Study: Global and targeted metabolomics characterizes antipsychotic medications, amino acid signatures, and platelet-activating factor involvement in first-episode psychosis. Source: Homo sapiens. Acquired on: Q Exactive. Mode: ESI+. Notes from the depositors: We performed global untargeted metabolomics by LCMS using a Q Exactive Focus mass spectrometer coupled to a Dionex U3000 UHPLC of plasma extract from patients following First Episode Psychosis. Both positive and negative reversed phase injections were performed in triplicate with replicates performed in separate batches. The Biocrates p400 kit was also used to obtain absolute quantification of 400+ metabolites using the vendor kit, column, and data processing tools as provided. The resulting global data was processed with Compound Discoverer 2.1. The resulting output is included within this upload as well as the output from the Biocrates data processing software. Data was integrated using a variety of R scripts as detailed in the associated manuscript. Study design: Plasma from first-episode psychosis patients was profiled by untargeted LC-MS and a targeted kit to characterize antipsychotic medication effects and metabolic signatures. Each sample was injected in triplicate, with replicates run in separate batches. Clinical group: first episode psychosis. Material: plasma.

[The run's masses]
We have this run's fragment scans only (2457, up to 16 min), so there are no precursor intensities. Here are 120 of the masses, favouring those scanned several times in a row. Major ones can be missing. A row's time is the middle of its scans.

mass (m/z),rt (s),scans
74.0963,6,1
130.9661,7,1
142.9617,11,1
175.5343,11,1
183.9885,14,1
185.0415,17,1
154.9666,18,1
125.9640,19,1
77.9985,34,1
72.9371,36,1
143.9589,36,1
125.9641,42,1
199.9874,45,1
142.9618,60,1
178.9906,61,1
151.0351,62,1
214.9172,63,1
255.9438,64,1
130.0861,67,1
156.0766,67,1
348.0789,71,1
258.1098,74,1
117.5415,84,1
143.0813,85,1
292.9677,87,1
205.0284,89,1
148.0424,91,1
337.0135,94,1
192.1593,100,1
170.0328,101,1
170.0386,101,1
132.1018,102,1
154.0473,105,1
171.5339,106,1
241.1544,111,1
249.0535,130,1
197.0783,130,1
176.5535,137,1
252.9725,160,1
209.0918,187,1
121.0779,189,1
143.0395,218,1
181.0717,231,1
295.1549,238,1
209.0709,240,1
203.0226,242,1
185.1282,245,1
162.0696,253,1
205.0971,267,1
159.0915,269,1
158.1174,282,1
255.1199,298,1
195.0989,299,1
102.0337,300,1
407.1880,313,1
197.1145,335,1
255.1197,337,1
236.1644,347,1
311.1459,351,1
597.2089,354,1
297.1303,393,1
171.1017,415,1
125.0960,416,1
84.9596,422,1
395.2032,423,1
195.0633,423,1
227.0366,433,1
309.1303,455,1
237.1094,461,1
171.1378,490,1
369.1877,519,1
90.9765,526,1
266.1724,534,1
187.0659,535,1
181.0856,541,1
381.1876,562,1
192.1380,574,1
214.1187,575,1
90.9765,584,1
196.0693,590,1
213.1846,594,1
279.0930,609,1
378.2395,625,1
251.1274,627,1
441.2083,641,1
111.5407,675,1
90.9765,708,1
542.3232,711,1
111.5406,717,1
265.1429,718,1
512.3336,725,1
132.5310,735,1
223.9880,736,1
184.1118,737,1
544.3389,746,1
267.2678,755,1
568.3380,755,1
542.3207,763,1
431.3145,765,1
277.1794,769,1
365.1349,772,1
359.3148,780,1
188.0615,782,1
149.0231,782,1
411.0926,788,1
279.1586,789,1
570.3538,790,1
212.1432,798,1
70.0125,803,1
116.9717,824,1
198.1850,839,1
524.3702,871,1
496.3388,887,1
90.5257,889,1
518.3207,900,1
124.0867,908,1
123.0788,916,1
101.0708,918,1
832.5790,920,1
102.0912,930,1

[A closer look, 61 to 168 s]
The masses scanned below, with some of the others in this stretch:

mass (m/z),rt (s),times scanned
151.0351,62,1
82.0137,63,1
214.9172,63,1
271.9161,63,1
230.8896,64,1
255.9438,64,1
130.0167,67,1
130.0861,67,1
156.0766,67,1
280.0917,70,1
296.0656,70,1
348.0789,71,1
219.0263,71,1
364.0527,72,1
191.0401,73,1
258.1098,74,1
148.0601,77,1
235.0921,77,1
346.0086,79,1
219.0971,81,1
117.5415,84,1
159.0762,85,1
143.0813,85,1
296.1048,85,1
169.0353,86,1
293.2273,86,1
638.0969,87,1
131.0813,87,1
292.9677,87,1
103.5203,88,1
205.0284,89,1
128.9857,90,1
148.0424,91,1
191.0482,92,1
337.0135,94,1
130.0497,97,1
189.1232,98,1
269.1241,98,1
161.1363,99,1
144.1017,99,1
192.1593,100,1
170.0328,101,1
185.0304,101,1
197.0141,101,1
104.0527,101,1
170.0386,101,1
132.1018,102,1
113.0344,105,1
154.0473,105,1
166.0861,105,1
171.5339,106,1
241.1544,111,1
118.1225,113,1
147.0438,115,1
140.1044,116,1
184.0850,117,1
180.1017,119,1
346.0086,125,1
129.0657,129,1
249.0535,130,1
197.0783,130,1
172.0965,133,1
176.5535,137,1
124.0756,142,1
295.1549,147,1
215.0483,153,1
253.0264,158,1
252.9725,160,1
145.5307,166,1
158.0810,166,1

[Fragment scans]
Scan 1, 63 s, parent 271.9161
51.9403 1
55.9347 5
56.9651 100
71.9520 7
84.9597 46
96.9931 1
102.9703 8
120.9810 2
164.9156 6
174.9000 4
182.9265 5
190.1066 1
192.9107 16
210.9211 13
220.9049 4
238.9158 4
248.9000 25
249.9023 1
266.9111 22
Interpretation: Reads as inorganic or metal-containing ion. (p = 0.65)

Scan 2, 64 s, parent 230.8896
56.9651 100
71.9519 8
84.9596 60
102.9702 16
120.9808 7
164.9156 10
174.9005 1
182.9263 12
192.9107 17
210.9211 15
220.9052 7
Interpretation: Reads as inorganic or metal-containing ion. (p = 0.80)

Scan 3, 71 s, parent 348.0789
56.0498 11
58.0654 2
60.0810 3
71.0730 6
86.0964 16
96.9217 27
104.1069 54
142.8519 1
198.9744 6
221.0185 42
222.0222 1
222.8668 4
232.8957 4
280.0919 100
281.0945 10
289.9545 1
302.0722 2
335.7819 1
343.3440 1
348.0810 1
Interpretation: Formula C16H14FN3O3S ([M+H]+), rings plus double bonds: 11. No structure assigned.
Peak formulas, by exact mass: 56.0498: C3H6N+; 221.0185: C10H6FN2OS+; 348.0810: C16H15FN3O3S+ precursor

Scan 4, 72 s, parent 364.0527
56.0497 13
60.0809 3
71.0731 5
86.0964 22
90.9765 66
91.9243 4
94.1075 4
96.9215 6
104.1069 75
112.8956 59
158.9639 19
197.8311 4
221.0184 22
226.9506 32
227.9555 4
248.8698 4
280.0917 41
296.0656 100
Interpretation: The ion is C9H21KNNaO8P+. This ion alone may not settle the call. (p = 0.91).
Peak formulas, by exact mass: 56.0497: C3H6N+; 86.0964: C5H12N+; 104.1069: C5H14NO+; 226.9506: C6H5KO5P+; 280.0917: C8H20NNaO6P+ (CHKO2 lost); 296.0656: C8H20KNO6P+ (CHNaO2 lost)

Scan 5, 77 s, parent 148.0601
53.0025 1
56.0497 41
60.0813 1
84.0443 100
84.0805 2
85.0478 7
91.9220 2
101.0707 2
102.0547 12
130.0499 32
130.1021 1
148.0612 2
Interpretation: C5H9NO4, seen as [M+H]+; assigned to glutamic acid, NC(CCC(=O)O)C(=O)O. (p = 0.92).
Possible structures for C5H9NO4 [M+H]+ (probability): glutamic acid, NC(CCC(=O)O)C(=O)O 92%; none of these 8%
Peak formulas, by exact mass: 56.0497: C3H6N+ (C2H4O4 lost); 84.0443: C4H6NO+ (CH2O2 + H2O lost); 102.0547: C4H8NO2+ (CH2O2 lost); 130.0499: C5H8NO3+ (H2O lost); 148.0612: C5H10NO4+ precursor

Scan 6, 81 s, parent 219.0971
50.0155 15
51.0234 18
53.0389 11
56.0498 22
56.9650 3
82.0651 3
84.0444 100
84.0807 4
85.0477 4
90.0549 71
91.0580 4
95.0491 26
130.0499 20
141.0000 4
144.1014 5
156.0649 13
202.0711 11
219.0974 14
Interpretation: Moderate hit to Gamma-Glutamylalanine, CC(NC(=O)CCC(N)C(=O)O)C(=O)O; C8H14N2O5 as [M+H]+. The formula is firmer than the structure.
Peak formulas, by exact mass: 56.0498: C3H6N+; 82.0651: C5H8N+; 84.0444: C4H6NO+; 84.0807: C5H10N+; 90.0549: C3H8NO2+; 130.0499: C5H8NO3+ (C3H7NO2 lost); 156.0649: C7H10NO3+ (CH5NO2 lost); 202.0711: C8H12NO5+ (NH3 lost); 219.0974: C8H15N2O5+ precursor

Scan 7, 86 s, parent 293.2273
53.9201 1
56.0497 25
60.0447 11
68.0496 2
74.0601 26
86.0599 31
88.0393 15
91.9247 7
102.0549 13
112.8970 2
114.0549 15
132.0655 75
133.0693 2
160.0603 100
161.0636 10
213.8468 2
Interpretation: Fragments with one fitting formula: 88.0393 C3H6NO2+, 86.0599 C4H8NO+, 74.0601 C3H8NO+, 60.0447 C2H6NO+, 56.0497 C3H6N+.

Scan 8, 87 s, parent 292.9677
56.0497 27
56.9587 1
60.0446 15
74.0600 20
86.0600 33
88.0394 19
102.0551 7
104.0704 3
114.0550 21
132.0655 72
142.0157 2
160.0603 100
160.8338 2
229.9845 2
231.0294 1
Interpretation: Fragments with one fitting formula: 88.0394 C3H6NO2+, 86.0600 C4H8NO+, 74.0600 C3H8NO+, 60.0446 C2H6NO+, 56.0497 C3H6N+.

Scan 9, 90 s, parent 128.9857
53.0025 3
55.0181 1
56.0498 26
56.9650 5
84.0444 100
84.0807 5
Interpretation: Not annotated.

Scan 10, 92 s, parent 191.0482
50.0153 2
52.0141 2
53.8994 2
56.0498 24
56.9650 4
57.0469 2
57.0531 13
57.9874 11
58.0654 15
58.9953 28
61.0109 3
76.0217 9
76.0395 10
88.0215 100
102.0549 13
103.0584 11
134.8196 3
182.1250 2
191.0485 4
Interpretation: Ion C6H11N2O3S+, likely [M+H]+ of C6H10N2O3S; structure open. (p = 0.95). Likely class: Carboxylic acids and derivatives.
Possible structures for C6H10N2O3S [M+H]+ (probability): 2-[[(4R)-1,3-thiazolidine-4-carbonyl]amino]acetic acid, O=C(O)CNC(=O)C1CSCN1 (in silico) 22%; none of these 78%
Peak formulas, by exact mass: 56.0498: C3H6N+; 58.0654: C3H8N+; 58.9953: C2H3S+; 76.0217: C2H6NS+; 76.0395: C2H6NO2+; 88.0215: C3H6NS+; 102.0549: C4H8NO2+ (C2H3NOS lost); 103.0584: C5H11S+ (CN2O3 lost); 191.0485: C6H11N2O3S+ precursor

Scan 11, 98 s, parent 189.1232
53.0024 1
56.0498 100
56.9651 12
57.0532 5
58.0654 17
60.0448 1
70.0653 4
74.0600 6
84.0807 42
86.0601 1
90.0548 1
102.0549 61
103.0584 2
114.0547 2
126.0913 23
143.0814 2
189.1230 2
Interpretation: Ion C8H17N2O3+, likely [M+H]+ of C8H16N2O3; structure open. (p = 0.94).
Peak formulas, by exact mass: 56.0498: C3H6N+; 58.0654: C3H8N+; 70.0653: C4H8N+; 74.0600: C3H8NO+; 84.0807: C5H10N+; 102.0549: C4H8NO2+ (C4H9NO lost); 126.0913: C7H12NO+ (CH5NO2 lost); 189.1230: C8H17N2O3+ precursor

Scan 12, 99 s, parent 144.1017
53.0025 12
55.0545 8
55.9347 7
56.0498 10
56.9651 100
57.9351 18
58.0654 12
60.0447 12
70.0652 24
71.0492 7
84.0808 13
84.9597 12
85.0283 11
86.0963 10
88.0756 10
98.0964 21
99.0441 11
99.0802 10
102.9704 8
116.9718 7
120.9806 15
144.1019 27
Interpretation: Ion formula probably C7H14NO2+.

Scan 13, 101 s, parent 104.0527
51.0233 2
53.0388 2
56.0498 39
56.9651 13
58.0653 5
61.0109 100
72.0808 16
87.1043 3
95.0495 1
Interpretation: Ion C4H10NS+, likely [M+H]+ of C4H9NS; structure open. (p = 0.96).
Possible structures for C4H9NS [M+H]+ (probability): CSCCC=N (in silico) 15%; 1-(methylsulfanylmethyl)aziridine, CSCN1CC1 8%; N-(methylsulfanylmethyl)ethenamine, C=CNCSC 7%; none of these 70%
Peak formulas, by exact mass: 56.0498: C3H6N+ (CH4S lost); 58.0653: C3H8N+ (CH2S lost); 61.0109: C2H5S+ (C2H5N lost); 72.0808: C4H10N+ (S lost)

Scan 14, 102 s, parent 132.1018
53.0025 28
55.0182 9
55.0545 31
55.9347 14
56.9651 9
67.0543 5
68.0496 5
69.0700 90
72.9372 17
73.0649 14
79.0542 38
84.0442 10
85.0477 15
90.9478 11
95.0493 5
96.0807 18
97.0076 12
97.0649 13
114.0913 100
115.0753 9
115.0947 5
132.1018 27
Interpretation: Level 3: C6H13NO2 | [M+H]+ | Aminocaproic acid or isomer | NCCCCCC(=O)O.
Peak formulas, by exact mass: 55.0182: C3H3O+; 55.0545: C4H7+ (C2H7NO2 lost); 67.0543: C5H7+; 68.0496: C4H6N+; 69.0700: C5H9+ (CH5NO2 lost); 73.0649: C4H9O+ (C2H5NO lost); 79.0542: C6H7+ (2 H2O + NH3 lost); 96.0807: C6H10N+ (2 H2O lost); 97.0649: C6H9O+ (H2O + NH3 lost); 114.0913: C6H12NO+ (H2O lost); 115.0753: C6H11O2+ (NH3 lost); 132.1018: C6H14NO2+ precursor

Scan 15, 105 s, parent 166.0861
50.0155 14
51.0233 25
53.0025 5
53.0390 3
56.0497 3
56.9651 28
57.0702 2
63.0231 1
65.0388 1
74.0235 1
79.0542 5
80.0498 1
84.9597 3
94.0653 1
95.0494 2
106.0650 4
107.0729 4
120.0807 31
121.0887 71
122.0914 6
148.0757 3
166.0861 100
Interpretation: Ion C9H12NO2+, likely [M+H]+ of C9H11NO2; structure open. (p = 0.92).
Peak formulas, by exact mass: 50.0155: C4H2+•; 51.0233: C4H3+; 53.0025: C3HO+; 53.0390: C4H5+; 56.0497: C3H6N+; 79.0542: C6H7+ (C3H5NO2 lost); 106.0650: C7H8N+ (C2H4O2 lost); 120.0807: C8H10N+ (CH2O2 lost); 121.0887: C8H11N+•; 148.0757: C9H10NO+ (H2O lost); 166.0861: C9H12NO2+ precursor

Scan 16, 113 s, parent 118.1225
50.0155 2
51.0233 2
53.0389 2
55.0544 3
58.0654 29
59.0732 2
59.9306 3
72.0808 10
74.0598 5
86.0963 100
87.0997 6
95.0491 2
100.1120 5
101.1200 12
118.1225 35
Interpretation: The ion is C6H16NO+. (p = 1.00).
Possible structures for C6H15NO [M+H]+ (probability): N,N-diethylethanamine oxide, CC[N+]([O-])(CC)CC 11%; none of these 89%
Peak formulas, by exact mass: 58.0654: C3H8N+ (C3H8O lost); 72.0808: C4H10N+ (C2H6O lost); 74.0598: C3H8NO+ (C3H8 lost); 86.0963: C5H12N+ (CH4O lost); 100.1120: C6H14N+ (H2O lost); 118.1225: C6H16NO+ precursor

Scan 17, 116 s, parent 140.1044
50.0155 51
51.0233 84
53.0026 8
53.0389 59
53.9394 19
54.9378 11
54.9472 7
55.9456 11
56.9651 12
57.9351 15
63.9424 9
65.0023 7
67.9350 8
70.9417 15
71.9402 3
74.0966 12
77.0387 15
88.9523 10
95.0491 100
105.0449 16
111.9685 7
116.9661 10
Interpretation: The ion is C6H15NNaO+. This ion alone may not settle the call.

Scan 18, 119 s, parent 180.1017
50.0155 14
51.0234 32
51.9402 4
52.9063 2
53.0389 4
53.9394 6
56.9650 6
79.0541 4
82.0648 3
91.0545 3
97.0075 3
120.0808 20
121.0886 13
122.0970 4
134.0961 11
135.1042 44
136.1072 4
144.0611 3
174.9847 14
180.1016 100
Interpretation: The ion is C10H14NO2+. (p = 1.00).
Possible structures for C10H14NO2 [M]+ (probability): 2-(2,4,6-trimethylpyridin-1-ium-1-yl)acetic acid, Cc1cc(C)[n+](CC(=O)O)c(C)c1 39%; none of these 61%
Peak formulas, by exact mass: 50.0155: C4H2+•; 51.0234: C4H3+; 53.0389: C4H5+; 79.0541: C6H7+; 82.0648: C5H8N+ (C5H6O2 lost); 91.0545: C7H7+ (C3H7NO2 lost); 120.0808: C8H10N+ (C2H4O2 lost); 121.0886: C8H11N+•; 122.0970: C8H12N+ (C2H2O2 lost); 134.0961: C9H12N+ (CH2O2 lost); 135.1042: C9H13N+•; 180.1016: C10H14NO2+ precursor

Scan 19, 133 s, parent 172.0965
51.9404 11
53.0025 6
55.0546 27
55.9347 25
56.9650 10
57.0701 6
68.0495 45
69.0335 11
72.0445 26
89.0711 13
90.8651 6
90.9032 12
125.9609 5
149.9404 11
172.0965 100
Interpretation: The ion is C8H14NO3+. (p = 0.99).
Peak formulas, by exact mass: 53.0025: C3HO+; 55.0546: C4H7+; 57.0701: C4H9+; 68.0495: C4H6N+; 69.0335: C4H5O+; 72.0445: C3H6NO+; 172.0965: C8H14NO3+ precursor

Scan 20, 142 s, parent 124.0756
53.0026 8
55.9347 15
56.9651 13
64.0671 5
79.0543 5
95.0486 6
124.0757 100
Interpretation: Ion formula probably C7H10NO+.

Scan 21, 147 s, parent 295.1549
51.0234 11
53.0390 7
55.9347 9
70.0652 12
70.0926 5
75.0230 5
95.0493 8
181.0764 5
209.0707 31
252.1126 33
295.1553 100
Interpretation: Ion C17H19N4O+, likely [M+H]+ of C17H18N4O; structure open. (p = 0.96).
Possible structures for C17H18N4O [M+H]+ (probability): 6-piperazin-1-yl-11H-benzo[b][1,4]benzodiazepin-3-ol, Oc1ccc2c(c1)N=C(N1CCNCC1)c1ccccc1N2 15%; O=C1CC=CC2=C1C(N1CCNCC1)=Nc1ccccc1N2 7%; 6-piperazin-1-yl-11H-benzo[b][1,4]benzodiazepin-2-ol, Oc1ccc2c(c1)Nc1ccccc1C(N1CCNCC1)=N2 (in silico) 3%; none of these 75%
Peak formulas, by exact mass: 51.0234: C4H3+; 53.0390: C4H5+; 70.0652: C4H8N+; 95.0493: C6H7O+; 181.0764: C12H9N2+; 209.0707: C13H9N2O+ (C4H10N2 lost); 252.1126: C15H14N3O+ (C2H5N lost); 295.1553: C17H19N4O+ precursor

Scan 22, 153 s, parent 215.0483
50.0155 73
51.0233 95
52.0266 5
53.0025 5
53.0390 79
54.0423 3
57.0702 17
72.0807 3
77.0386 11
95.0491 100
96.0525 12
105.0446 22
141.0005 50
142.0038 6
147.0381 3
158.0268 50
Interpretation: Ion C8H11N2O3S+, likely [M+H]+ of C8H10N2O3S; structure open. (p = 1.00). Likely class: Benzene and substituted derivatives.
Possible structures for C8H10N2O3S [M+H]+ (probability): 1-(benzenesulfonyl)-3-methylurea, CNC(=O)NS(=O)(=O)c1ccccc1 48%; none of these 52%
Peak formulas, by exact mass: 50.0155: C4H2+•; 51.0233: C4H3+; 53.0025: C3HO+; 53.0390: C4H5+; 57.0702: C4H9+; 77.0386: C6H5+; 95.0491: C6H7O+; 105.0446: C6H5N2+; 141.0005: C6H5O2S+ (C2H6N2O lost); 158.0268: C6H8NO2S+ (C2H3NO lost)

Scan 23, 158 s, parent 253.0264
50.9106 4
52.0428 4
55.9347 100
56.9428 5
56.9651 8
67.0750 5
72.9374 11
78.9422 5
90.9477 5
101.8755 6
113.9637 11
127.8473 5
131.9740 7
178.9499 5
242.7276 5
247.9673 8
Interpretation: Reads as inorganic or metal-containing ion. (p = 0.65)

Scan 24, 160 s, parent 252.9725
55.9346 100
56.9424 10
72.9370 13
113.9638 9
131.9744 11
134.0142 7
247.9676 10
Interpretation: Reads as inorganic or metal-containing ion. (p = 0.80)

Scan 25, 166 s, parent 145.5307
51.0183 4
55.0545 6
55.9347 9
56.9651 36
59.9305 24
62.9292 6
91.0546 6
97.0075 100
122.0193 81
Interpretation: Not annotated.

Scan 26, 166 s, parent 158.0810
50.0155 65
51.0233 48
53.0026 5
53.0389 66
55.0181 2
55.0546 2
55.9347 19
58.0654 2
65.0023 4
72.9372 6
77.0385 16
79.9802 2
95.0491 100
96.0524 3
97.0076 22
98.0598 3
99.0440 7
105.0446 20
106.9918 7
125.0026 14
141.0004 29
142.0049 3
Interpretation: The ion is C7H12NO3+. (p = 0.97).
Peak formulas, by exact mass: 50.0155: C4H2+•; 51.0233: C4H3+; 53.0026: C3HO+; 53.0389: C4H5+; 65.0023: C4HO+; 77.0385: C6H5+; 95.0491: C6H7O+ (CH5NO2 lost); 99.0440: C5H7O2+ (C2H5NO lost)

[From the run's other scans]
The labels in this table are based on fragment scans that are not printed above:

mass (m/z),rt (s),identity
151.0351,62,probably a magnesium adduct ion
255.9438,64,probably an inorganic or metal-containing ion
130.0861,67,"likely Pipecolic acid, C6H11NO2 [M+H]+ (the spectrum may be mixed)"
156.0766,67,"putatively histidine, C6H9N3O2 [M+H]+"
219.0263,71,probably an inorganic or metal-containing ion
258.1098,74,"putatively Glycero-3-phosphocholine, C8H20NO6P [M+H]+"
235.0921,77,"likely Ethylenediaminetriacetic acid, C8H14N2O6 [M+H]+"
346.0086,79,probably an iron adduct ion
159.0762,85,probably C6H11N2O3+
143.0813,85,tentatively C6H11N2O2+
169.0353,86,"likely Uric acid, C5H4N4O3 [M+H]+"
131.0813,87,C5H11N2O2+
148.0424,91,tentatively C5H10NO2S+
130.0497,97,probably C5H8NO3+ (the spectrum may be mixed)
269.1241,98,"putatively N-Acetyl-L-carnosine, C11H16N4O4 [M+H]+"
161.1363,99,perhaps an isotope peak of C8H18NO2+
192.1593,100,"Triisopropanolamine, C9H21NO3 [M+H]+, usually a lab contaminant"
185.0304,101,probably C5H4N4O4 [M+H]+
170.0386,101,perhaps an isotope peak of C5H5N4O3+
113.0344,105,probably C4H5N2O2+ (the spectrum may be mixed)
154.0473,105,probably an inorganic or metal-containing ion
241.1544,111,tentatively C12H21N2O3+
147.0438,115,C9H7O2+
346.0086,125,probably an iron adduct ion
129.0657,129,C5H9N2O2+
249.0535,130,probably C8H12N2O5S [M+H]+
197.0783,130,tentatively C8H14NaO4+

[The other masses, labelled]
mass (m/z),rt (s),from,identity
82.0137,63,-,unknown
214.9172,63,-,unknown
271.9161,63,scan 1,probably an inorganic or metal-containing ion
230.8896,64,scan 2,probably an inorganic or metal-containing ion
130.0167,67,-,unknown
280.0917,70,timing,probably [M+Na]+ of the molecule that gives 258.1098 (putatively Glycero-3-phosphocholine)
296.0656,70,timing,probably [M+K]+ of the molecule that gives 258.1098 (putatively Glycero-3-phosphocholine)
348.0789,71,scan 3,probably C16H14FN3O3S [M+H]+
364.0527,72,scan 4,probably C9H21KNNaO8P+
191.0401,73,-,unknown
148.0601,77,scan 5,"glutamic acid, C5H9NO4 [M+H]+"
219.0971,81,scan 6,"tentatively Gamma-Glutamylalanine or an isomer, C8H14N2O5 [M+H]+"
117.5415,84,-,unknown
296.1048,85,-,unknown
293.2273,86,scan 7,unknown
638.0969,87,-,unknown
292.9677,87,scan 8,unknown
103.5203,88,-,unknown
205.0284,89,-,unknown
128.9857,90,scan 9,unknown
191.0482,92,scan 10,probably C6H10N2O3S [M+H]+
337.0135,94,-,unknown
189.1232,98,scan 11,probably C8H16N2O3 [M+H]+
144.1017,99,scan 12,tentatively C7H14NO2+
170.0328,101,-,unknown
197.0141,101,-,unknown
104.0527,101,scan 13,probably C4H9NS [M+H]+
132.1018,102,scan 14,"tentatively Aminocaproic acid or an isomer, C6H13NO2 [M+H]+"
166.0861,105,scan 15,probably C9H11NO2 [M+H]+
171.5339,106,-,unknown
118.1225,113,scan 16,C6H16NO+
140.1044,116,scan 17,probably C6H15NNaO+
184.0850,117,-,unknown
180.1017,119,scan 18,C10H14NO2+
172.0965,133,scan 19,C8H14NO3+
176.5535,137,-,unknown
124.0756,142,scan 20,tentatively C7H10NO+
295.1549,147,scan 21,probably C17H18N4O [M+H]+
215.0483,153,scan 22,probably C8H10N2O3S [M+H]+
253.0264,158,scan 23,probably an inorganic or metal-containing ion
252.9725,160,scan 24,probably an inorganic or metal-containing ion
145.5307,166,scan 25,unknown
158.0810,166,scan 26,C7H12NO3+

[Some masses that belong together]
- At 74 s, 3 masses probably come from one molecule, putatively Glycero-3-phosphocholine (C8H20NO6P): 258.1098 [M+H]+, 280.0917 [M+Na]+ and 296.0656 [M+K]+.